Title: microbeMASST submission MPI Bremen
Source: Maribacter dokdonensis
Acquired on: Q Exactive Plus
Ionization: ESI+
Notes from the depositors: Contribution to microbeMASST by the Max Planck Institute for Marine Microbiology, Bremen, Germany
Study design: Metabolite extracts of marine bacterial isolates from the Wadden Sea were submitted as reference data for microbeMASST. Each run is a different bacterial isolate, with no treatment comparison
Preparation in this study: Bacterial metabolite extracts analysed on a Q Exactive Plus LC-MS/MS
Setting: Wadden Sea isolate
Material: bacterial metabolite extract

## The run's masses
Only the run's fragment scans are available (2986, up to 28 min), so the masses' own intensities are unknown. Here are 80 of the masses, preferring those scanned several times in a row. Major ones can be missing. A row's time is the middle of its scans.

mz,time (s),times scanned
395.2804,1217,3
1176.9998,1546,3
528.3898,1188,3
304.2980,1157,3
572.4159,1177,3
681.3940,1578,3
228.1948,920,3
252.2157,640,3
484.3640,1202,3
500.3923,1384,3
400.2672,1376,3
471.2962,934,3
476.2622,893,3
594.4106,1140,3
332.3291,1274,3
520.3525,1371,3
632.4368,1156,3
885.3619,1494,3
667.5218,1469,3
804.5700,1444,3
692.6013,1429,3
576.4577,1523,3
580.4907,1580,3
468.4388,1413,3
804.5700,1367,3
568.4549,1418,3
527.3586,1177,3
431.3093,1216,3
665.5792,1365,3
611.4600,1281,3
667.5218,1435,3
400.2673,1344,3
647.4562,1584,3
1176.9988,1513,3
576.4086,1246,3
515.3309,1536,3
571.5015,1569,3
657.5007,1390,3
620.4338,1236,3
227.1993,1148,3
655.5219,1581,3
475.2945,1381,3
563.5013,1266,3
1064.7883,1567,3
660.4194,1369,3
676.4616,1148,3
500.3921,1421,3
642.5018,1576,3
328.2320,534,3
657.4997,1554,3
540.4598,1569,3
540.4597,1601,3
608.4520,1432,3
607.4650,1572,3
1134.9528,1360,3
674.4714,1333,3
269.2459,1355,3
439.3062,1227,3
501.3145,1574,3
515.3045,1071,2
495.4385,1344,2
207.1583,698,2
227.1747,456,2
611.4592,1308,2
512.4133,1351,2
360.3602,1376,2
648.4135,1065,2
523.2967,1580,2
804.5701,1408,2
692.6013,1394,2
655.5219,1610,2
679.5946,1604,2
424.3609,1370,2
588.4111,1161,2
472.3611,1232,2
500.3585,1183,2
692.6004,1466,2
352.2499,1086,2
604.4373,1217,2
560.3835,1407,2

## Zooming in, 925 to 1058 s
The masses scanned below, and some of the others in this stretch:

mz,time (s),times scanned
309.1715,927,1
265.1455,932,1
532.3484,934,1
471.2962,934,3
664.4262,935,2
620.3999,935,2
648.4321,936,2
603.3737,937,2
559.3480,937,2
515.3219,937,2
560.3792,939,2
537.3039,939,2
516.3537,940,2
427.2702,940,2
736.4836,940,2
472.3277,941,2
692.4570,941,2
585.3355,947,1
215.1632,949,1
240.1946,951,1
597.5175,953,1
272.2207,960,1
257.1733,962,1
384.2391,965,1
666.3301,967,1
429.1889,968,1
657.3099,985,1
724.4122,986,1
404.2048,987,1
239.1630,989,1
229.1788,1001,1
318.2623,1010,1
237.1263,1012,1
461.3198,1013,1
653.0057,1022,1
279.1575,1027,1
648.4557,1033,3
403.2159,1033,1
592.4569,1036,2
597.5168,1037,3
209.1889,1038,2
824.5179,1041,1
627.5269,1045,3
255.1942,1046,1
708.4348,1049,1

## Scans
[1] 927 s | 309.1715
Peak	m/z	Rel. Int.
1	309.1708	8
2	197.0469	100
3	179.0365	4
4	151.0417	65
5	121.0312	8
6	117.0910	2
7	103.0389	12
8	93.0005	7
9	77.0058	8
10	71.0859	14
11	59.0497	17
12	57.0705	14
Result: Level 4: C14H29O5S+.
Peak formulas, by exact mass:
- 57.0705 = C4H9+
- 59.0497 = C3H7O+
- 71.0859 = C5H11+
- 77.0058 = C2H5OS+
- 93.0005 = C2H5O2S+
- 103.0389 = C4H7O3+
- 121.0312 = C4H9O2S+
- 151.0417 = C5H11O3S+
- 179.0365 = C6H11O4S+
- 197.0469 = C6H13O5S+
- 309.1708 = C14H29O5S+ precursor

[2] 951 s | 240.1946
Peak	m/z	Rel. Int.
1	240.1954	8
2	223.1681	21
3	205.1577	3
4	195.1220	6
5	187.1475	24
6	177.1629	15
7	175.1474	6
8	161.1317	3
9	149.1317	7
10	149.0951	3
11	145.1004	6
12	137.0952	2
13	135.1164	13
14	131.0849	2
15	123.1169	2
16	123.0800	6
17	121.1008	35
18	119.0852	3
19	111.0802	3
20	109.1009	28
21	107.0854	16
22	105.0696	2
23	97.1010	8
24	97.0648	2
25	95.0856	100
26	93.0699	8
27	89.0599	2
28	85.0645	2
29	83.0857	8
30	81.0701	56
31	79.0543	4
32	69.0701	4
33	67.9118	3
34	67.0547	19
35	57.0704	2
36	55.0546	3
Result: The ion is C14H26NO2+.
Peak formulas, by exact mass:
- 67.0547 = C5H7+
- 81.0701 = C6H9+
- 83.0857 = C6H11+
- 93.0699 = C7H9+
- 95.0856 = C7H11+
- 97.1010 = C7H13+
- 107.0854 = C8H11+
- 109.1009 = C8H13+
- 121.1008 = C9H13+
- 123.0800 = C8H11O+
- 135.1164 = C10H15+
- 145.1004 = C11H13+
- 149.1317 = C11H17+ (C3H9NO2 lost)
- 175.1474 = C13H19+
- 177.1629 = C13H21+ (CH5NO2 lost)
- 187.1475 = C14H19+ (2 H2O + NH3 lost)
- 223.1681 = C14H23O2+ (NH3 lost)
- 240.1954 = C14H26NO2+ precursor

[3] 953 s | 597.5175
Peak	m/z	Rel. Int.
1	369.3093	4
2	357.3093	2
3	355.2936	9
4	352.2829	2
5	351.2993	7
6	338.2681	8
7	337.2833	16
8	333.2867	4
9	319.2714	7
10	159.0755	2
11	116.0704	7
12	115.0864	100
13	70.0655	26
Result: Likely formula C35H68N2O5 ([M+H]+, ion C35H69N2O5+).
Peak formulas, by exact mass:
- 70.0655 = C4H8N+
- 115.0864 = C5H11N2O+
- 116.0704 = C5H10NO2+
- 337.2833 = C20H37N2O2+
- 338.2681 = C20H36NO3+
- 351.2993 = C21H39N2O2+
- 355.2936 = C20H39N2O3+
Ranked candidates for C35H68N2O5 [M+H]+:
- CCCCCCCCCCCCC(CC(=O)NC(CCCN)C(=O)O)OC(=O)CCCCCCCCCCCC(C)C (in silico) (0.10)
- CC(C)CCCCCCCCCCCC(=O)OC(CCCCCCCCCC(C)C)CC(=O)NC(CCCN)C(=O)O (in silico) (0.05)
- CCCCCCCCCCCCCCC(=O)OC(CCCCCCC)CCCCCCC(=O)NC(CCCN)C(=O)O (0.03)
- 5-amino-2-(9-undecanoyloxynonadecanoylamino)pentanoic acid, CCCCCCCCCCC(=O)OC(CCCCCCCCCC)CCCCCCCC(=O)NC(CCCN)C(=O)O (0.03)
- not listed (0.79)

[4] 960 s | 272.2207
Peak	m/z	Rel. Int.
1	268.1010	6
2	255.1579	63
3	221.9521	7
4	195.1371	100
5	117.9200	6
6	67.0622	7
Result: The ion is C15H30NO3+.
Peak formulas, by exact mass:
- 195.1371 = C12H19O2+

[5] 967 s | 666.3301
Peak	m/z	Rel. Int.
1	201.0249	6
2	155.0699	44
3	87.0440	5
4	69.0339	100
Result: Likely formula C30H48O15 ([M+NH4]+, ion C30H52NO15+).
Peak formulas, by exact mass:
- 69.0339 = C4H5O+
- 87.0440 = C4H7O2+
- 155.0699 = C8H11O3+
Ranked candidates for C30H48O15 [M+NH4]+:
- CCOC(=O)CC(C)OC(=O)CC(C)OC(=O)CC(C)OC(=O)CC(C)OC(=O)CC(C)OC(=O)CC(C)OC(=O)CC(C)O (in silico) (0.17)
- not listed (0.83)

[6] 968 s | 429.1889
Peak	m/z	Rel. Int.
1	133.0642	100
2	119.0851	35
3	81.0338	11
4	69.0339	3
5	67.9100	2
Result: Tentative composition C24H29O7+.
Peak formulas, by exact mass:
- 81.0338 = C5H5O+
- 119.0851 = C9H11+
- 133.0642 = C9H9O+

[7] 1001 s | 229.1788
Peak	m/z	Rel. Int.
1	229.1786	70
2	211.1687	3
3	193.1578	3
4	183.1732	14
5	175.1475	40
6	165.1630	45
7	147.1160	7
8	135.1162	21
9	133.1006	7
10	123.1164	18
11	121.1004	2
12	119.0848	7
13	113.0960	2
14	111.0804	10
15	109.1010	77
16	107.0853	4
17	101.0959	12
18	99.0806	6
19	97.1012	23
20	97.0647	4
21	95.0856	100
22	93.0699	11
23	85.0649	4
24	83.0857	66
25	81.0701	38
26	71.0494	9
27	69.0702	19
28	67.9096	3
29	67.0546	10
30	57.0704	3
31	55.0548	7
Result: The ion is C13H25O3+. Likely class: Fatty Acyls.
Peak formulas, by exact mass:
- 55.0548 = C4H7+
- 67.0546 = C5H7+
- 69.0702 = C5H9+
- 71.0494 = C4H7O+
- 81.0701 = C6H9+
- 83.0857 = C6H11+
- 93.0699 = C7H9+
- 95.0856 = C7H11+
- 97.1012 = C7H13+
- 99.0806 = C6H11O+
- 101.0959 = C6H13O+
- 109.1010 = C8H13+
- 111.0804 = C7H11O+
- 119.0848 = C9H11+
- 123.1164 = C9H15+
- 133.1006 = C10H13+
- 135.1162 = C10H15+
- 147.1160 = C11H15+
- 165.1630 = C12H21+ (CH2O2 + H2O lost)
- 175.1475 = C13H19+ (3 H2O lost)
- 183.1732 = C12H23O+ (CH2O2 lost)
- 229.1786 = C13H25O3+ precursor

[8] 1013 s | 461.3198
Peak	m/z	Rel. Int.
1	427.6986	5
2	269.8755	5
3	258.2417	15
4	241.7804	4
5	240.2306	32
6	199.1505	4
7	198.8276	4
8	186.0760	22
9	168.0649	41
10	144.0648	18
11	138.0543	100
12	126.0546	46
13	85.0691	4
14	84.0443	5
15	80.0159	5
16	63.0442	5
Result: Likely formula C23H44N2O7 ([M+H]+, ion C23H45N2O7+).
Peak formulas, by exact mass:
- 63.0442 = C2H7O2+
- 84.0443 = C4H6NO+
- 126.0546 = C6H8NO2+
- 138.0543 = C7H8NO2+
- 144.0648 = C6H10NO3+
- 168.0649 = C8H10NO3+
- 186.0760 = C8H12NO4+
- 258.2417 = C15H32NO2+

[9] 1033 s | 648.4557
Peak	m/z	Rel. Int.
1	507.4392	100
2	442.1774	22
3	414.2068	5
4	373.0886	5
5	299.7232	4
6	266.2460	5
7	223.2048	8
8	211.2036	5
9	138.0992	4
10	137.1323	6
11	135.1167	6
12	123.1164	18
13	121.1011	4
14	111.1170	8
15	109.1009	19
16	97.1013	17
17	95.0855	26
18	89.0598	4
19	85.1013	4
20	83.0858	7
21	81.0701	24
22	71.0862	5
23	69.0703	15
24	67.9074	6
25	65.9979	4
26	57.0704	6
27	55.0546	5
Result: Level 3: PE 29:1 | C34H66NO8P | [M+H]+.
Peak formulas, by exact mass:
- 55.0546 = C4H7+
- 57.0704 = C4H9+
- 69.0703 = C5H9+
- 71.0862 = C5H11+
- 81.0701 = C6H9+
- 83.0858 = C6H11+
- 85.1013 = C6H13+
- 95.0855 = C7H11+
- 97.1013 = C7H13+
- 109.1009 = C8H13+
- 111.1170 = C8H15+
- 121.1011 = C9H13+
- 123.1164 = C9H15+
- 135.1167 = C10H15+
- 137.1323 = C10H17+
- 223.2048 = C15H27O+
- 507.4392 = C32H59O4+

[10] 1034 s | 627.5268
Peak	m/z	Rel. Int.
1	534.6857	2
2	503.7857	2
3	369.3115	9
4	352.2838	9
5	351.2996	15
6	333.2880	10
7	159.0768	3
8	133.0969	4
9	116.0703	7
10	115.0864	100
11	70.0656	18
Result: Likely formula C36H70N2O6 ([M+H]+, ion C36H71N2O6+).
Peak formulas, by exact mass:
- 70.0656 = C4H8N+
- 115.0864 = C5H11N2O+
- 116.0703 = C5H10NO2+
- 351.2996 = C21H39N2O2+
- 352.2838 = C21H38NO3+
- 369.3115 = C21H41N2O3+

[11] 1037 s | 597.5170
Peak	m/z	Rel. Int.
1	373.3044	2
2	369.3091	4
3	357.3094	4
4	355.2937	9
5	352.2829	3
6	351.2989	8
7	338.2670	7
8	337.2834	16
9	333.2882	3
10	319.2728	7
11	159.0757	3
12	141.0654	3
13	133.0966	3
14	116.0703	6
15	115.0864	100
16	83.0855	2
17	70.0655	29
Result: Likely formula C35H68N2O5 ([M+H]+, ion C35H69N2O5+). Likely class: Carboxylic acids and derivatives.
Peak formulas, by exact mass:
- 70.0655 = C4H8N+
- 115.0864 = C5H11N2O+
- 116.0703 = C5H10NO2+
- 319.2728 = C20H35N2O+
- 337.2834 = C20H37N2O2+
- 338.2670 = C20H36NO3+
- 351.2989 = C21H39N2O2+
- 355.2937 = C20H39N2O3+
Ranked candidates for C35H68N2O5 [M+H]+:
- CCCCCCCCCCCCC(CC(=O)NC(CCCN)C(=O)O)OC(=O)CCCCCCCCCCCC(C)C (in silico) (0.10)
- CC(C)CCCCCCCCCCCC(=O)OC(CCCCCCCCCC(C)C)CC(=O)NC(CCCN)C(=O)O (in silico) (0.05)
- CCCCCCCCCCCCCCC(=O)OC(CCCCCCC)CCCCCCC(=O)NC(CCCN)C(=O)O (0.03)
- 5-amino-2-(9-undecanoyloxynonadecanoylamino)pentanoic acid, CCCCCCCCCCC(=O)OC(CCCCCCCCCC)CCCCCCCC(=O)NC(CCCN)C(=O)O (0.03)
- not listed (0.79)

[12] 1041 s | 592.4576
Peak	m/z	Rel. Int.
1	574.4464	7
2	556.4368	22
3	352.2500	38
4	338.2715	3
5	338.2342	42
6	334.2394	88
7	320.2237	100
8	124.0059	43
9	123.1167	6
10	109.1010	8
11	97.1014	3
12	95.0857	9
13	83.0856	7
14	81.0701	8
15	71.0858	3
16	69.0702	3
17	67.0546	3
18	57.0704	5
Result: Likely formula C32H65NO6S ([M+H]+, ion C32H66NO6S+). Likely class: Fatty Acyls.
Peak formulas, by exact mass:
- 57.0704 = C4H9+
- 81.0701 = C6H9+
- 83.0856 = C6H11+
- 95.0857 = C7H11+
- 109.1010 = C8H13+
- 123.1167 = C9H15+
- 124.0059 = C2H6NO3S+
- 320.2237 = C16H34NO3S+
- 334.2394 = C17H36NO3S+
- 338.2342 = C16H36NO4S+
- 352.2500 = C17H38NO4S+
- 556.4368 = C32H62NO4S+ (2 H2O lost)
Ranked candidates for C32H65NO6S [M+H]+:
- CC(C)CCCCCCCCCCCC(O)C(CS(=O)(=O)O)NC(=O)C(O)CCCCCCCCCCC(C)C (0.23)
- CCCCCCCCCCCCCCC(O)C(CS(=O)(=O)O)NC(=O)C(O)CCCCCCCCCCCCC (0.03)
- not listed (0.74)

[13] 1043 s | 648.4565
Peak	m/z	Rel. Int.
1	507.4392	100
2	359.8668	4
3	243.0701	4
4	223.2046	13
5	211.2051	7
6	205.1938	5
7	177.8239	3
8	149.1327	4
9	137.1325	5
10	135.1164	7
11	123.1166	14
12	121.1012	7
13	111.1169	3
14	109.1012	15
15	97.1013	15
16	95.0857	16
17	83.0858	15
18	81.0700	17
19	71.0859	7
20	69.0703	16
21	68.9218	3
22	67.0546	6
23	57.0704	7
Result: PE 29:1, C34H66NO8P, [M+H]+; phosphatidylethanolamine by its class-specific fragments.
Peak formulas, by exact mass:
- 57.0704 = C4H9+
- 67.0546 = C5H7+
- 69.0703 = C5H9+
- 71.0859 = C5H11+
- 81.0700 = C6H9+
- 83.0858 = C6H11+
- 95.0857 = C7H11+
- 97.1013 = C7H13+
- 109.1012 = C8H13+
- 121.1012 = C9H13+
- 123.1166 = C9H15+
- 135.1164 = C10H15+
- 137.1325 = C10H17+
- 149.1327 = C11H17+
- 205.1938 = C15H25+
- 211.2051 = C14H27O+
- 223.2046 = C15H27O+
- 507.4392 = C32H59O4+

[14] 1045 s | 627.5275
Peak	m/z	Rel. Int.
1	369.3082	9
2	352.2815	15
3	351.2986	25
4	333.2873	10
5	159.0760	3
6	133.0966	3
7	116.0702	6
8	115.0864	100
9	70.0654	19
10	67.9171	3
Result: Likely formula C36H70N2O6 ([M+H]+, ion C36H71N2O6+).
Peak formulas, by exact mass:
- 70.0654 = C4H8N+
- 115.0864 = C5H11N2O+
- 116.0702 = C5H10NO2+
- 351.2986 = C21H39N2O2+

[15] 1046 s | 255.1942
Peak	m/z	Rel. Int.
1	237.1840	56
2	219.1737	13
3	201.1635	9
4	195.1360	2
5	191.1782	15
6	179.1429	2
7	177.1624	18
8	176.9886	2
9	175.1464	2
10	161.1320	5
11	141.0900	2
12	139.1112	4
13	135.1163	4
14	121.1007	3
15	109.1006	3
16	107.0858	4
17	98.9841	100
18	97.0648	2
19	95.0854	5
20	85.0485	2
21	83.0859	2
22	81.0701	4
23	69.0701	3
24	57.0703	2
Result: Likely formula C15H26O3 ([M+H]+, ion C15H27O3+).

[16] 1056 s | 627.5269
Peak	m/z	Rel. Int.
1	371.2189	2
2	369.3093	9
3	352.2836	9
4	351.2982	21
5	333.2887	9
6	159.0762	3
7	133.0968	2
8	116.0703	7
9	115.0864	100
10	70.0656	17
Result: Likely formula C36H70N2O6 ([M+H]+, ion C36H71N2O6+).
Peak formulas, by exact mass:
- 70.0656 = C4H8N+
- 115.0864 = C5H11N2O+
- 116.0703 = C5H10NO2+
- 333.2887 = C21H37N2O+
- 352.2836 = C21H38NO3+
- 369.3093 = C21H41N2O3+

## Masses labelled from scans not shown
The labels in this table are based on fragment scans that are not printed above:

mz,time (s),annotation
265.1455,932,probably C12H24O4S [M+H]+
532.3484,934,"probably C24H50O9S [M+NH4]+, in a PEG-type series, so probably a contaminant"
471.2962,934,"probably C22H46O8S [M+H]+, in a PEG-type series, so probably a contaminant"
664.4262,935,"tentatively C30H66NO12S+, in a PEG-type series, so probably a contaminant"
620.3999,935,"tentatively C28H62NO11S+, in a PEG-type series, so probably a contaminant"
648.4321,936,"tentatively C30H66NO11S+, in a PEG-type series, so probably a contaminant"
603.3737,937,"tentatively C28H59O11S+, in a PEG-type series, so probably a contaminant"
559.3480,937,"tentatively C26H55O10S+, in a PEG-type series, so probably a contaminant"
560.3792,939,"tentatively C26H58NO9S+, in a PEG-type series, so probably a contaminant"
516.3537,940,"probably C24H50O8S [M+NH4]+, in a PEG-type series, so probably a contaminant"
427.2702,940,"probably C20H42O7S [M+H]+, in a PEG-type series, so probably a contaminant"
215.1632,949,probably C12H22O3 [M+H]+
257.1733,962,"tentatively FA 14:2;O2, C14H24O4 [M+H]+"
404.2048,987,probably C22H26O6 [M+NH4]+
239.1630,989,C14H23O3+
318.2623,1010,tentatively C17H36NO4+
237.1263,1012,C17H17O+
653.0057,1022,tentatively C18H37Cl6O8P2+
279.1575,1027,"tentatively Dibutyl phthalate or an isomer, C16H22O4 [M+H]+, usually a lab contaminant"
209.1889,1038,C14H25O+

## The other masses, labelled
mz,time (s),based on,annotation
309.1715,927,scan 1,C14H29O5S+
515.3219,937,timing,"probably [M+H]+ of the molecule that gives 532.3484 (C24H50O9S), in a PEG-type series, so probably a contaminant"
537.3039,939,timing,"probably [M+Na]+ of the molecule that gives 532.3484 (C24H50O9S), in a PEG-type series, so probably a contaminant"
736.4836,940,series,"likely an ethoxylated polymer, one of a series 44.026 Da apart in neutral mass"
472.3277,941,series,"likely an ethoxylated polymer, one of a series 44.026 Da apart in neutral mass"
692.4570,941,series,"likely an ethoxylated polymer, one of a series 44.026 Da apart in neutral mass"
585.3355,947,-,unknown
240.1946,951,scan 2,C14H26NO2+
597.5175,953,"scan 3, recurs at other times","probably C35H68N2O5 [M+H]+ (perhaps background, or a peak's tail)"
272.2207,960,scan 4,C15H30NO3+
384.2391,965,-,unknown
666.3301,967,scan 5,probably C30H48O15 [M+NH4]+
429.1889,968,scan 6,tentatively C24H29O7+
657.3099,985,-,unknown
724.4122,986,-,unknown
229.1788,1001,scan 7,C13H25O3+
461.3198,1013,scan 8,probably C23H44N2O7 [M+H]+
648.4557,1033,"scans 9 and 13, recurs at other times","PE 29:1, C34H66NO8P [M+H]+ (perhaps background, or a peak's tail)"
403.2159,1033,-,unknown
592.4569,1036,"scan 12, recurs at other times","probably C32H65NO6S [M+H]+ (perhaps background, or a peak's tail)"
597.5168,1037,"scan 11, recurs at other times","probably C35H68N2O5 [M+H]+ (perhaps background, or a peak's tail)"
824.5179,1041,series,"likely an ethoxylated polymer, one of a series 44.026 Da apart in neutral mass"
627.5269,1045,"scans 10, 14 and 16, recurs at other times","probably C36H70N2O6 [M+H]+ (perhaps background, or a peak's tail)"
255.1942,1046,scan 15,probably C15H26O3 [M+H]+
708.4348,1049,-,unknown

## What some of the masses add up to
- At 934 s, 3 masses probably come from one molecule, C24H50O9S, in a PEG-type series, so probably a contaminant: 532.3484 [M+NH4]+, 515.3219 [M+H]+ and 537.3039 [M+Na]+.